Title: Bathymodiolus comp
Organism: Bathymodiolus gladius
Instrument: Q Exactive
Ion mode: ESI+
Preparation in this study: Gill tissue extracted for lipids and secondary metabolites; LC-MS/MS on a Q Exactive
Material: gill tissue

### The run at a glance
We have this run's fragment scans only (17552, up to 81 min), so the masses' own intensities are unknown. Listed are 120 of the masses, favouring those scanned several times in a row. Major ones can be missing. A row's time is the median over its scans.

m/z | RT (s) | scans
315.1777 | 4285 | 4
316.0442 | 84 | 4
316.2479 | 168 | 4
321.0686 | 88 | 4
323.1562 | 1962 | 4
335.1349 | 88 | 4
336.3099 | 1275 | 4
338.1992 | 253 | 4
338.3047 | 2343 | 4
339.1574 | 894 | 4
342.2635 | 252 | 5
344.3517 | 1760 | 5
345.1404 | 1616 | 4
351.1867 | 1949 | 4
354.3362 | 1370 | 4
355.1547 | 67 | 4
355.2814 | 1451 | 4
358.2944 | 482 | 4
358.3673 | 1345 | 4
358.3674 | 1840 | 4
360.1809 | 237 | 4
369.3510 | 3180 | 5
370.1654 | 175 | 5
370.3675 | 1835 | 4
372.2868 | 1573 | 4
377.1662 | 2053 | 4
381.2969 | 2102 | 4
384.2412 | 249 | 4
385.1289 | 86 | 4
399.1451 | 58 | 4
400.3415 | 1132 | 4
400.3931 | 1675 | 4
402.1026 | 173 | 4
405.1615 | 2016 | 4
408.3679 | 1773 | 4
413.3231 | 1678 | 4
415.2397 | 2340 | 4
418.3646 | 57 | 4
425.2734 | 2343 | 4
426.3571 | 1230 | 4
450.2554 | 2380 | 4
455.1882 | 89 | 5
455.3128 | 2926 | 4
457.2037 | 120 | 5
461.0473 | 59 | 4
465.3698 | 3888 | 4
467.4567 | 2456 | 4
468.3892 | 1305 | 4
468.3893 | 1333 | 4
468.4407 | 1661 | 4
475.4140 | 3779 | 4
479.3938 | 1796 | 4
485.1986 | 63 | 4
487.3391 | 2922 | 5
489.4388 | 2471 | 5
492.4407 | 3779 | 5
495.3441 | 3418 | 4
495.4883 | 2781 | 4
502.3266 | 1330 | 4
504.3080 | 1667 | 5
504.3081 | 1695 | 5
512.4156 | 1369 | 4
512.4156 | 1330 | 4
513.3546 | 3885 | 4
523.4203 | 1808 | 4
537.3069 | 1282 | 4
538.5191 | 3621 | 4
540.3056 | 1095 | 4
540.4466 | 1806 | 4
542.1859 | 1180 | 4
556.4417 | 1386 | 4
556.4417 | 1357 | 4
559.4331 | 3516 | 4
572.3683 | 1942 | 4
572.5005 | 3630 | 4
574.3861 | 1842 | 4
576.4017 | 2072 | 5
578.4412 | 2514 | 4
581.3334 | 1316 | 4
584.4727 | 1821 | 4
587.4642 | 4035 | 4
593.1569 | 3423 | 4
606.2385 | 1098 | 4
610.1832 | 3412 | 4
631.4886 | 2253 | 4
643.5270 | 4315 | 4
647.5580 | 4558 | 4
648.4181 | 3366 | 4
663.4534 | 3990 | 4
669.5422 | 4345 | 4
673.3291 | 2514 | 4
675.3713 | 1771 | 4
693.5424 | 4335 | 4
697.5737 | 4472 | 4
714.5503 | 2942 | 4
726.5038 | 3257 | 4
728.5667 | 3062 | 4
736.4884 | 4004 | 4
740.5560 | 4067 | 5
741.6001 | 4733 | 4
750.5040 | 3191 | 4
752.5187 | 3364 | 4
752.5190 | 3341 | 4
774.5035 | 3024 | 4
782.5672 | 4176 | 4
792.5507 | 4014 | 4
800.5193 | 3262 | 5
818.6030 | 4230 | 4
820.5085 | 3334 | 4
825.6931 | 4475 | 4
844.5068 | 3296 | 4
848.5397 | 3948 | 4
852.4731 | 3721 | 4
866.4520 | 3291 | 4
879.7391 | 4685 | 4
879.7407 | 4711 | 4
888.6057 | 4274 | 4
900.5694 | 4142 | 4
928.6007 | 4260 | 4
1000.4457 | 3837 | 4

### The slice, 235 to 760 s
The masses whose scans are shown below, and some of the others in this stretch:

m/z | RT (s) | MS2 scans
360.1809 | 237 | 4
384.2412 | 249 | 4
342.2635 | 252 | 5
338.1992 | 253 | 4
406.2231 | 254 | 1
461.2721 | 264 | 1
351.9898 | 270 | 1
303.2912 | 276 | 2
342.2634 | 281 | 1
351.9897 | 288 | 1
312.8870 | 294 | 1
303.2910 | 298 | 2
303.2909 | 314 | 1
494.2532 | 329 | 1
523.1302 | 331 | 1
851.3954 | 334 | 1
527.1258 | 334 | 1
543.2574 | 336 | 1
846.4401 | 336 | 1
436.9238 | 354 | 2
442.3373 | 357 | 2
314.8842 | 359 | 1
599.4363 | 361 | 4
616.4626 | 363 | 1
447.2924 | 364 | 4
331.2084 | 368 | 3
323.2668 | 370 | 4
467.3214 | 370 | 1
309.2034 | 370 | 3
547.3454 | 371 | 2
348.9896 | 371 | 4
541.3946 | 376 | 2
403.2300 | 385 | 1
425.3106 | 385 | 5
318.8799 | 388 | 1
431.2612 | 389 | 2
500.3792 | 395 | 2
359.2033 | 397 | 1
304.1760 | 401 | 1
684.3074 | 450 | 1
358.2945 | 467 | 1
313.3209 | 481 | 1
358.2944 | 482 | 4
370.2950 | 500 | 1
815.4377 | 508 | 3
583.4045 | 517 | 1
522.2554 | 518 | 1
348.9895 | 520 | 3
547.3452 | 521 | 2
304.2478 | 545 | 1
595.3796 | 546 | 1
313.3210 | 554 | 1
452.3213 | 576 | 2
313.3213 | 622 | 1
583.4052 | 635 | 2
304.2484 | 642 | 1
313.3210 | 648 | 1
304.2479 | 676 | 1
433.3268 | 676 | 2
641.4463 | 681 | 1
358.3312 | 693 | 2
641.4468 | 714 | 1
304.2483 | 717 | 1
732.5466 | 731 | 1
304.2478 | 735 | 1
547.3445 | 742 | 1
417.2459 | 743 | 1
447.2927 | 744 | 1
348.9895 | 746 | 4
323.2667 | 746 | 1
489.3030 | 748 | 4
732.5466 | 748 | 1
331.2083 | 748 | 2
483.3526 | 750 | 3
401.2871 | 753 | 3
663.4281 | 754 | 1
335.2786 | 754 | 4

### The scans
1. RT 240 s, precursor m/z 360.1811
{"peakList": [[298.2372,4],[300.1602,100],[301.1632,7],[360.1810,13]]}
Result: C15H31NNaO5S+; most likely C15H31NO5S as [M+Na]+. No structure assigned. This ion alone may not settle the call.
Assigned peaks:
- 300.1602 C13H27NNaO3S+ (C2H4O2 lost)
- 360.1810 C15H31NNaO5S+ precursor

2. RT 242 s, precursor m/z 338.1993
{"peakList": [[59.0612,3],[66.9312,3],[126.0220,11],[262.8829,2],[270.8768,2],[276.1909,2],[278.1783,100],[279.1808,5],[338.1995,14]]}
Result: C15H32NO5S+; most likely C15H31NO5S as [M+H]+. No structure assigned. This scan alone may not settle the call.
Assigned peaks:
- 126.0220 C2H8NO3S+
- 278.1783 C13H28NO3S+ (C2H4O2 lost)
- 338.1995 C15H32NO5S+ precursor

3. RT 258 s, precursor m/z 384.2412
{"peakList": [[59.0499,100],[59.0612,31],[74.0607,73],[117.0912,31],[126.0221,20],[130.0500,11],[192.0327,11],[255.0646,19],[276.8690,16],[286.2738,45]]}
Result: Small ions: 130.0500 C5H8NO3+, 117.0912 C6H13O2+, 74.0607 C3H8NO+.

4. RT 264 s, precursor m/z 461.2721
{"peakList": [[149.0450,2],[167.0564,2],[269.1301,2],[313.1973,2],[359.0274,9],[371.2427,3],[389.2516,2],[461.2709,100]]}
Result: Small ions: 167.0564 C6H7N4O2+, 149.0450 C5H9O5+.

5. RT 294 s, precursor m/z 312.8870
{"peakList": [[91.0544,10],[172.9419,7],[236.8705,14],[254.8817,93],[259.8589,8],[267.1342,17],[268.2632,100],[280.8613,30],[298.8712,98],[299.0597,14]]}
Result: Likely inorganic or metal-containing ion. This scan alone may not settle the call.

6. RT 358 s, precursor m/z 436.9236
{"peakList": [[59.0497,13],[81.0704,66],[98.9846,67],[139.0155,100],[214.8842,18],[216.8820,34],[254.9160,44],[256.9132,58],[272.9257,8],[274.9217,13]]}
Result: Likely inorganic or metal-containing ion.

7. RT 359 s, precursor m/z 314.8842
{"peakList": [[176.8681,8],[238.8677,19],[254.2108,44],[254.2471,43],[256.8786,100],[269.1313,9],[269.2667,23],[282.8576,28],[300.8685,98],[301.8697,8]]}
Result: Likely inorganic or metal-containing ion.

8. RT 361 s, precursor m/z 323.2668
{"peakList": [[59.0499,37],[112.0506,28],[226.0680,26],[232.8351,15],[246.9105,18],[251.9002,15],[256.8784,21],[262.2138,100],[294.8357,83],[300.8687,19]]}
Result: Ion formula probably C17H36N2NaO2+. Some main peaks are unassigned, so the spectrum may be mixed.

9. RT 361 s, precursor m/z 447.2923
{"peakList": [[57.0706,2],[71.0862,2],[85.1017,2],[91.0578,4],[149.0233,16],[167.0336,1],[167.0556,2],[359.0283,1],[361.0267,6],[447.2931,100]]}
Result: Ion formula C21H44NaO8+; adduct and structure open. This ion alone may not settle the call.

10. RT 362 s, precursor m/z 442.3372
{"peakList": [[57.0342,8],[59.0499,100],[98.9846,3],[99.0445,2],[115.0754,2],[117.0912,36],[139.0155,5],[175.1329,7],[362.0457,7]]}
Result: [M+NH4]+ of C21H44O8, probably PPG (7), CC(O)COC(C)COC(C)COC(C)COC(C)COC(C)COC(C)CO.
Possible structures for C21H44O8 [M+NH4]+ (probability):
- PPG (7), CC(O)COC(C)COC(C)COC(C)COC(C)COC(C)COC(C)CO 0.83
- CC(O)COCC(C)OCC(C)OCC(C)OCC(C)OCC(C)OCC(C)O 0.03
- not listed 0.14
Assigned peaks:
- 57.0342 C3H5O+
- 59.0499 C3H7O+
- 117.0912 C6H13O2+
- 175.1329 C9H19O3+

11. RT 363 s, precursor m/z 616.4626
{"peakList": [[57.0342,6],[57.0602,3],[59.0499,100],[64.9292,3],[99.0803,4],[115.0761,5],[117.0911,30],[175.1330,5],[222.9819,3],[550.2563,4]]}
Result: [M+NH4]+ of C30H62O11; best candidate, uncertain: PPG (10), CC(O)COC(C)COC(C)COC(C)COC(C)COC(C)COC(C)COC(C)COC(C)COC(C)CO. Class: Organooxygen compounds.
Possible structures for C30H62O11 [M+NH4]+ (probability):
- PPG (10), CC(O)COC(C)COC(C)COC(C)COC(C)COC(C)COC(C)COC(C)COC(C)COC(C)CO 0.58
- CC(O)COC(C)COC(C)COC(C)COC(C)COCC(C)OCC(C)OCC(C)OCC(C)OCC(C)O 0.06
- not listed 0.36
Assigned peaks:
- 57.0342 C3H5O+
- 59.0499 C3H7O+
- 115.0761 C6H11O2+
- 117.0911 C6H13O2+
- 175.1330 C9H19O3+

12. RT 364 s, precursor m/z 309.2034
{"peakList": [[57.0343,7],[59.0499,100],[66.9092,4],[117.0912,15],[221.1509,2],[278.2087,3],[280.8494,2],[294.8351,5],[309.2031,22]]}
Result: Ion formula probably C16H30NaO4+. This spectrum alone may not be enough to confirm it.
Possible structures for C16H30O4 [M+Na]+ (probability):
- 2,2,4-Trimethyl-1,3-pentadienol diisobutyrate, CC(C)C(=O)OCC(C)(C)C(OC(=O)C(C)C)C(C)C 0.43
- (3-butanoyloxy-2,2,4-trimethylpentyl) butanoate, CCCC(=O)OCC(C)(C)C(OC(=O)CCC)C(C)C 0.04
- 2,4,4-trimethylpentane-1,3-diyl bis(2-methylpropanoate), CC(C)C(=O)OCC(C)C(OC(=O)C(C)C)C(C)(C)C 0.04
- not listed 0.49
Assigned peaks:
- 57.0343 C3H5O+
- 59.0499 C3H7O+
- 117.0912 C6H13O2+ (C10H17NaO2 lost)
- 309.2031 C16H30NaO4+ precursor

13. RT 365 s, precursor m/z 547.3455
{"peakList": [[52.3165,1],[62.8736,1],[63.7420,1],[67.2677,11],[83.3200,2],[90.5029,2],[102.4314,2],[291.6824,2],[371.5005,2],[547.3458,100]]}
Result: Ion formula probably C26H52NaO10+. This ion alone may not settle the call.

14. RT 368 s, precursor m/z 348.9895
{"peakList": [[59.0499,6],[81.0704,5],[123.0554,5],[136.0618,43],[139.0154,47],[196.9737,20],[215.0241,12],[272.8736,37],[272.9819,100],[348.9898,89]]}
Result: Likely Tris(1-chloro-2-propyl)phosphate, CC(CCl)OP(=O)(OC(C)CCl)OC(C)CCl or a close isomer (C9H18Cl3O4P, [M+Na]+).
Possible structures for C9H18Cl3O4P [M+Na]+ (probability):
- Tris(1-chloro-2-propyl)phosphate, CC(CCl)OP(=O)(OC(C)CCl)OC(C)CCl 0.46
- Tris(3-chloropropyl) phosphate, O=P(OCCCCl)(OCCCCl)OCCCCl 0.09
- Tris(2-chloropropyl) phosphate, CC(Cl)COP(=O)(OCC(C)Cl)OCC(C)Cl 0.06
- bis(1-chloropropan-2-yl) 2-chloropropyl phosphate, CC(Cl)COP(=O)(OC(C)CCl)OC(C)CCl 0.05
- not listed 0.34
Assigned peaks:
- 59.0499 C3H7O+
- 81.0704 C6H9+
- 196.9737 C3H8ClNaO4P+ (C6H10Cl2 lost)
- 272.9819 C6H13Cl2NaO4P+ (C3H5Cl lost)
- 348.9898 C9H18Cl3NaO4P+ precursor

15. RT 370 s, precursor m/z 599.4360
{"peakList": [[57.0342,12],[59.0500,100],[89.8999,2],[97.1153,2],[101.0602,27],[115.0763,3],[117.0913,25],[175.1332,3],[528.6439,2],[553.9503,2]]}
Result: Tentatively CC(O)COC(C)COC(C)COC(C)COC(C)COCC(C)OCC(C)OCC(C)OCC(C)OCC(C)O or a related isomer (C30H62O11, [M+H]+).
Assigned peaks:
- 57.0342 C3H5O+
- 59.0500 C3H7O+
- 101.0602 C5H9O2+
- 117.0913 C6H13O2+

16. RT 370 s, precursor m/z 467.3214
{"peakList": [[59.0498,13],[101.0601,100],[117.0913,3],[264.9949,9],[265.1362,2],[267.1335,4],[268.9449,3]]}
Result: Ion formula probably C23H47O9+.
Possible structures for C23H46O9 [M+H]+ (probability):
- CC(=O)OC(C)COC(C)COC(C)COC(C)COC(C)COC(C)COC(C)CO (in silico) 0.11
- not listed 0.89
Assigned peaks:
- 59.0498 C3H7O+
- 101.0601 C5H9O2+

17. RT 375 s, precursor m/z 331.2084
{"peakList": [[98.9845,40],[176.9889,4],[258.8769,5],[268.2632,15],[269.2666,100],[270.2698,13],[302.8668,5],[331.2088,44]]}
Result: Ion formula C15H32NaO6+; adduct and structure open. This ion alone may not settle the call. Some main peaks are unassigned, so the spectrum may be mixed.

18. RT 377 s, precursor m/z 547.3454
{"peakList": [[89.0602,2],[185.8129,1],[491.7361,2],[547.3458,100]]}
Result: Ion formula probably C26H52NaO10+. This ion alone may not settle the call.

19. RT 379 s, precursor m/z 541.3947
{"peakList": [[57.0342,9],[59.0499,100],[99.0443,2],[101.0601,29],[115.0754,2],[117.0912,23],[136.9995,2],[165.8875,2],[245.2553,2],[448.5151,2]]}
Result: [M+H]+ of C27H56O10, probably PPG (9), CC(O)COC(C)COC(C)COC(C)COC(C)COC(C)COC(C)COC(C)COC(C)CO. Class: Organooxygen compounds.
Possible structures for C27H56O10 [M+H]+ (probability):
- PPG (9), CC(O)COC(C)COC(C)COC(C)COC(C)COC(C)COC(C)COC(C)COC(C)CO 0.71
- not listed 0.29
Assigned peaks:
- 57.0342 C3H5O+
- 59.0499 C3H7O+
- 101.0601 C5H9O2+
- 117.0912 C6H13O2+

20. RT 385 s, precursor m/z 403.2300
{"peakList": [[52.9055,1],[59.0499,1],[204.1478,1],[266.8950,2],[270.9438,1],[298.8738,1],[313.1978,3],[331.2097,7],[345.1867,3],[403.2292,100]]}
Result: Ion formula probably C18H36NaO8+.

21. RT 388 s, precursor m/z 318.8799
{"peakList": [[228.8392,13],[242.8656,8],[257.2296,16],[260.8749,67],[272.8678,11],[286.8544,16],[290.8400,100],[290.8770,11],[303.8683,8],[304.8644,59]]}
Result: Likely inorganic or metal-containing ion.

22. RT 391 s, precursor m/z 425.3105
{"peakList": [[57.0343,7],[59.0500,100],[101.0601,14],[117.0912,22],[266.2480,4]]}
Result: [M+H]+ of C21H44O8, probably PPG (7), CC(O)COC(C)COC(C)COC(C)COC(C)COC(C)COC(C)CO.
Possible structures for C21H44O8 [M+H]+ (probability):
- PPG (7), CC(O)COC(C)COC(C)COC(C)COC(C)COC(C)COC(C)CO 0.72
- not listed 0.28
Assigned peaks:
- 57.0343 C3H5O+
- 59.0500 C3H7O+
- 101.0601 C5H9O2+
- 117.0912 C6H13O2+

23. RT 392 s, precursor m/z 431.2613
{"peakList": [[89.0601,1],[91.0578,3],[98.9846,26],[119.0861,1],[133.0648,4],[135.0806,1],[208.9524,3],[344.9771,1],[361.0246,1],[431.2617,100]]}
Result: Ion formula probably C20H40NaO8+. This ion alone may not settle the call.
Assigned peaks:
- 89.0601 C4H9O2+
- 119.0861 C9H11+
- 133.0648 C9H9O+
- 431.2617 C20H40NaO8+ precursor

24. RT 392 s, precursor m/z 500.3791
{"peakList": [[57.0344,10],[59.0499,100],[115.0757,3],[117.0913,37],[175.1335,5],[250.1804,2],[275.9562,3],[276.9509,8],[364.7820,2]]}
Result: [M+NH4]+ of C24H50O9, probably PPG (8), CC(O)COC(C)COC(C)COC(C)COC(C)COC(C)COC(C)COC(C)CO.
Possible structures for C24H50O9 [M+NH4]+ (probability):
- PPG (8), CC(O)COC(C)COC(C)COC(C)COC(C)COC(C)COC(C)COC(C)CO 0.71
- CC(O)COC(C)COC(C)COC(C)COCC(C)OCC(C)OCC(C)OCC(C)O 0.06
- not listed 0.23
Assigned peaks:
- 57.0344 C3H5O+
- 59.0499 C3H7O+
- 117.0913 C6H13O2+
- 175.1335 C9H19O3+

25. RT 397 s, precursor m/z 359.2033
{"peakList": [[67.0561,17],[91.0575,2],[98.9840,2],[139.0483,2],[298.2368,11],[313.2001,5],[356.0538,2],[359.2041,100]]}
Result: Ion formula probably C22H31O2S+.

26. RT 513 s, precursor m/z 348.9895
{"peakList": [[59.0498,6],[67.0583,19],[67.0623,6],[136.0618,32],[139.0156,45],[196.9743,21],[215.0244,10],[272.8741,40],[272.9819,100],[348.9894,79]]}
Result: Likely Tris(1-chloro-2-propyl)phosphate, CC(CCl)OP(=O)(OC(C)CCl)OC(C)CCl or a close isomer (C9H18Cl3O4P, [M+Na]+).

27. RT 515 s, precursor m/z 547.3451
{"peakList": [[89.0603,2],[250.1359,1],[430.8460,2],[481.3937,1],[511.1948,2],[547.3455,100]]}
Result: Ion formula C26H52NaO10+; adduct and structure open. This ion alone may not settle the call.

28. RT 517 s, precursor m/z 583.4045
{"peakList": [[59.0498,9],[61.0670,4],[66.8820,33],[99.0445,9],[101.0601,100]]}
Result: Small ions: 101.0601 C5H9O2+, 99.0445 C5H7O2+, 59.0498 C3H7O+.

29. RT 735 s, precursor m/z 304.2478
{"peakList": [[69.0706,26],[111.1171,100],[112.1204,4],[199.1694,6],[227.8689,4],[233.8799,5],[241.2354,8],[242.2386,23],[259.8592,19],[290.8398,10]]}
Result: [M+NH4]+ of C16H30O4; best candidate, uncertain: 2,2,4-Trimethyl-1,3-pentadienol diisobutyrate, CC(C)C(=O)OCC(C)(C)C(OC(=O)C(C)C)C(C)C.
Possible structures for C16H30O4 [M+NH4]+ (probability):
- 2,2,4-Trimethyl-1,3-pentadienol diisobutyrate, CC(C)C(=O)OCC(C)(C)C(OC(=O)C(C)C)C(C)C 0.69
- (3-butanoyloxy-2,2,4-trimethylpentyl) butanoate, CCCC(=O)OCC(C)(C)C(OC(=O)CCC)C(C)C 0.05
- not listed 0.26
Assigned peaks:
- 69.0706 C5H9+
- 111.1171 C8H15+ (C8H19NO4 lost)
- 199.1694 C12H23O2+ (C4H11NO2 lost)

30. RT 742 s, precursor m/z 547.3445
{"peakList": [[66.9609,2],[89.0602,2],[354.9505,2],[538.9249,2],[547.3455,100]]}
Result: Ion formula probably C26H52NaO10+. This ion alone may not settle the call.

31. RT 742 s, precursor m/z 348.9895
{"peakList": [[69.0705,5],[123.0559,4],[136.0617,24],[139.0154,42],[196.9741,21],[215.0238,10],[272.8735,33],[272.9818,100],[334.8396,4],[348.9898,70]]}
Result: Ion formula C9H18Cl3NaO4P+; adduct and structure open.

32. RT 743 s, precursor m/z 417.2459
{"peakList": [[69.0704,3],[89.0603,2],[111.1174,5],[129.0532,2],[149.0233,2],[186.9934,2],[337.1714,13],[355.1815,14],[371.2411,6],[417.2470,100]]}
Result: Neutral losses: CH2O2 to 371.2411. Small ions: 149.0233 C8H5O3+, 111.1174 C8H15+, 89.0603 C4H9O2+, 69.0704 C5H9+.

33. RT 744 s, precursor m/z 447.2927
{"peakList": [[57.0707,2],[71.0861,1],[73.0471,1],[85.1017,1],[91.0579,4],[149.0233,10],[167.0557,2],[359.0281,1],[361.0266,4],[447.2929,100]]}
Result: Ion formula C21H44NaO8+; adduct and structure open. This ion alone may not settle the call.

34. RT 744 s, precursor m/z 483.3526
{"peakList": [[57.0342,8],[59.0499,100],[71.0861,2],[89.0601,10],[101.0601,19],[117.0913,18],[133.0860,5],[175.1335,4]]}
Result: [M+H]+ of C24H50O9; best candidate, uncertain: PPG (8), CC(O)COC(C)COC(C)COC(C)COC(C)COC(C)COC(C)COC(C)CO.
Possible structures for C24H50O9 [M+H]+ (probability):
- PPG (8), CC(O)COC(C)COC(C)COC(C)COC(C)COC(C)COC(C)COC(C)CO 0.57
- not listed 0.43
Assigned peaks:
- 57.0342 C3H5O+
- 59.0499 C3H7O+
- 89.0601 C4H9O2+
- 101.0601 C5H9O2+
- 117.0913 C6H13O2+
- 133.0860 C6H13O3+

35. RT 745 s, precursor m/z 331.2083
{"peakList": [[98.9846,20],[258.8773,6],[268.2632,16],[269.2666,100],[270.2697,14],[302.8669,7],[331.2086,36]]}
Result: Ion formula probably C15H32NaO6+. This ion alone may not settle the call. Some main peaks are unassigned, so the spectrum may be mixed.

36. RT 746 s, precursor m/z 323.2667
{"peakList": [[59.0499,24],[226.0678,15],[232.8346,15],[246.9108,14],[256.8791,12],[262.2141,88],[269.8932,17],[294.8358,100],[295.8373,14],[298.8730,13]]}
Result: Small ions: 59.0499 C3H7O+.

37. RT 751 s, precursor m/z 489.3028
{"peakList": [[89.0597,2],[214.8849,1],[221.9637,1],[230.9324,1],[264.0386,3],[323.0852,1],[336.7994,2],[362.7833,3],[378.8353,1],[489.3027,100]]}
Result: Ion formula C23H46NaO9+; adduct and structure open. This ion alone may not settle the call.

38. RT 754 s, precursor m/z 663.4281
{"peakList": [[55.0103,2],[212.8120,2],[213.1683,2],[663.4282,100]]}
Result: Ion formula probably C32H64NaO12+. This ion alone may not settle the call.

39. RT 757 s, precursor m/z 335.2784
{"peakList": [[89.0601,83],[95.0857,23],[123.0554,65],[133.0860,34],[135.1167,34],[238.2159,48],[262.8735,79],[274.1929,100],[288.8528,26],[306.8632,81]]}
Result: Ion formula probably C18H39O5+. Some main peaks are unassigned, so the spectrum may be mixed.

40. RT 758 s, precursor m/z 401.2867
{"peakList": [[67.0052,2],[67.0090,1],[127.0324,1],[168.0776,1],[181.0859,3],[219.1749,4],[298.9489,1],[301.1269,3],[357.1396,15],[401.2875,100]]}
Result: Small ions: 168.0776 C7H10N3O2+.

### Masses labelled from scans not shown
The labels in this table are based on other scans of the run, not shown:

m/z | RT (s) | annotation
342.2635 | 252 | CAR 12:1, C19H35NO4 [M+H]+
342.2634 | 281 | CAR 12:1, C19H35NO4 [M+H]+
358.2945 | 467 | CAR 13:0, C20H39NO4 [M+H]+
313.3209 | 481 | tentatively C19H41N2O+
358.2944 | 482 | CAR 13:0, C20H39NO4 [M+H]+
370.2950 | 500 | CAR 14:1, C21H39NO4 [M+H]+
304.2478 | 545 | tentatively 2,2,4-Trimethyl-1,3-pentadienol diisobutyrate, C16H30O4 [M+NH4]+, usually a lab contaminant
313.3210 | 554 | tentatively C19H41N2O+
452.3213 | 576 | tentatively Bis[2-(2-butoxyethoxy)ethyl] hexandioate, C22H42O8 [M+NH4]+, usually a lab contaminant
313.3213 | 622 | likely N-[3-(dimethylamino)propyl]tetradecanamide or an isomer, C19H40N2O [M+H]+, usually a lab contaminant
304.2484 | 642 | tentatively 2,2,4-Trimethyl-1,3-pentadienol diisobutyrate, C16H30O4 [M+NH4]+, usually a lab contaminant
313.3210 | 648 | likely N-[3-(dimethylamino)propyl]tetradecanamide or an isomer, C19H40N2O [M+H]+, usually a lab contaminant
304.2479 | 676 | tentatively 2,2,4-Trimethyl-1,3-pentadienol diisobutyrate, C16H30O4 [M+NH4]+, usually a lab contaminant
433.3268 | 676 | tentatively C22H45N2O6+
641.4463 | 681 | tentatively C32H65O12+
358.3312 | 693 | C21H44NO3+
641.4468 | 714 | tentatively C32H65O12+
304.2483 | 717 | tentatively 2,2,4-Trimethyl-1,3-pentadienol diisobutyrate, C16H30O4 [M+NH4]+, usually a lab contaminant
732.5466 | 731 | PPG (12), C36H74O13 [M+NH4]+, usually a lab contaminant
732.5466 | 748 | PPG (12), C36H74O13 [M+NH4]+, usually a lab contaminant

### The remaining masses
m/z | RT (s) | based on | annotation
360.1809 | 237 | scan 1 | probably C15H31NO5S [M+Na]+
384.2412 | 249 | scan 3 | no label
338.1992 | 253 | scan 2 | probably C15H31NO5S [M+H]+
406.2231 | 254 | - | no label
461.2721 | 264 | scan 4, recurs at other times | no label (perhaps background, or a peak's tail)
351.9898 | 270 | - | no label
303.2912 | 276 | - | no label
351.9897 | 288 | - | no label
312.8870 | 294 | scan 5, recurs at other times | probably an inorganic or metal-containing ion (perhaps background, or a peak's tail)
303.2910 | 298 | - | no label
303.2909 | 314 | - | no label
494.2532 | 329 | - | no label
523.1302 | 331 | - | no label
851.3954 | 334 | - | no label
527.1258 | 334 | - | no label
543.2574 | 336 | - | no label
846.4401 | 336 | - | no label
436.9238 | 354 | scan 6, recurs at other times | probably an inorganic or metal-containing ion (perhaps background, or a peak's tail)
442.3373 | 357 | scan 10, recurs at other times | likely PPG (7), C21H44O8 [M+NH4]+, usually a lab contaminant (perhaps background, or a peak's tail)
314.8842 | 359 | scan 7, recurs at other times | probably an inorganic or metal-containing ion (perhaps background, or a peak's tail)
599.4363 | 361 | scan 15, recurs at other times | tentatively CC(O)COC(C)COC(C)COC(C)COC(C)COCC(C)OCC(C)OCC(C)OCC(C)OCC(C)O or an isomer, C30H62O11 [M+H]+, usually a lab contaminant (perhaps background, or a peak's tail)
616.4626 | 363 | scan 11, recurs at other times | tentatively PPG (10), C30H62O11 [M+NH4]+, usually a lab contaminant (perhaps background, or a peak's tail)
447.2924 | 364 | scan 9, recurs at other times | probably C21H44NaO8+ (perhaps background, or a peak's tail)
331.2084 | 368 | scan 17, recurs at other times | probably C15H32NaO6+ (the spectrum may be mixed) (perhaps background, or a peak's tail)
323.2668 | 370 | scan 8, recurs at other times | tentatively C17H36N2NaO2+ (the spectrum may be mixed) (perhaps background, or a peak's tail)
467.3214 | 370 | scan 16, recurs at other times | tentatively C23H47O9+ (perhaps background, or a peak's tail)
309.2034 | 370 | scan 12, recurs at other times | tentatively C16H30NaO4+ (perhaps background, or a peak's tail)
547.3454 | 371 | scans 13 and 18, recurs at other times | tentatively C26H52NaO10+ (perhaps background, or a peak's tail)
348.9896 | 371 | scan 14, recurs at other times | likely Tris(1-chloro-2-propyl)phosphate or an isomer, C9H18Cl3O4P [M+Na]+, usually a lab contaminant (perhaps background, or a peak's tail)
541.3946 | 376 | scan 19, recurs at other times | likely PPG (9), C27H56O10 [M+H]+, usually a lab contaminant (perhaps background, or a peak's tail)
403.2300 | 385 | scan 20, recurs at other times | tentatively C18H36NaO8+ (perhaps background, or a peak's tail)
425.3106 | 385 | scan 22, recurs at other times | likely PPG (7), C21H44O8 [M+H]+, usually a lab contaminant (perhaps background, or a peak's tail)
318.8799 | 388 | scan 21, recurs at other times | probably an inorganic or metal-containing ion (perhaps background, or a peak's tail)
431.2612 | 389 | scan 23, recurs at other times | tentatively C20H40NaO8+ (perhaps background, or a peak's tail)
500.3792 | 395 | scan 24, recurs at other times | likely PPG (8), C24H50O9 [M+NH4]+, usually a lab contaminant (perhaps background, or a peak's tail)
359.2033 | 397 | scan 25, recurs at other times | tentatively C22H31O2S+ (perhaps background, or a peak's tail)
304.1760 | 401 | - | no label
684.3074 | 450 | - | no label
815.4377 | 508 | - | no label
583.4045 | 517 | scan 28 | no label
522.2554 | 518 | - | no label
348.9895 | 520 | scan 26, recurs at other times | likely Tris(1-chloro-2-propyl)phosphate or an isomer, C9H18Cl3O4P [M+Na]+, usually a lab contaminant (perhaps background, or a peak's tail)
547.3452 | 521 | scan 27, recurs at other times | probably C26H52NaO10+ (perhaps background, or a peak's tail)
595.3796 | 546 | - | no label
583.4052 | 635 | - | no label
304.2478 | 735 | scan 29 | tentatively 2,2,4-Trimethyl-1,3-pentadienol diisobutyrate, C16H30O4 [M+NH4]+, usually a lab contaminant
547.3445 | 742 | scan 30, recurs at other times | tentatively C26H52NaO10+ (perhaps background, or a peak's tail)
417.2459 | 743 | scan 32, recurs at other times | no label (perhaps background, or a peak's tail)
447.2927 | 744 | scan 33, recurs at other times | probably C21H44NaO8+ (perhaps background, or a peak's tail)
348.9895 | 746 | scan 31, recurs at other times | probably C9H18Cl3NaO4P+ (perhaps background, or a peak's tail)
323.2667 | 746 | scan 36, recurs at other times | no label (perhaps background, or a peak's tail)
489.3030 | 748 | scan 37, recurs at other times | probably C23H46NaO9+ (perhaps background, or a peak's tail)
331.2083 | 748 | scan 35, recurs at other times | tentatively C15H32NaO6+ (the spectrum may be mixed) (perhaps background, or a peak's tail)
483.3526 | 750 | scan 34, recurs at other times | tentatively PPG (8), C24H50O9 [M+H]+, usually a lab contaminant (perhaps background, or a peak's tail)
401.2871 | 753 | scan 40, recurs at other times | no label (perhaps background, or a peak's tail)
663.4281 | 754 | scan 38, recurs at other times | tentatively C32H64NaO12+ (perhaps background, or a peak's tail)
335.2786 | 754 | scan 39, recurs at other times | tentatively C18H39O5+ (the spectrum may be mixed) (perhaps background, or a peak's tail)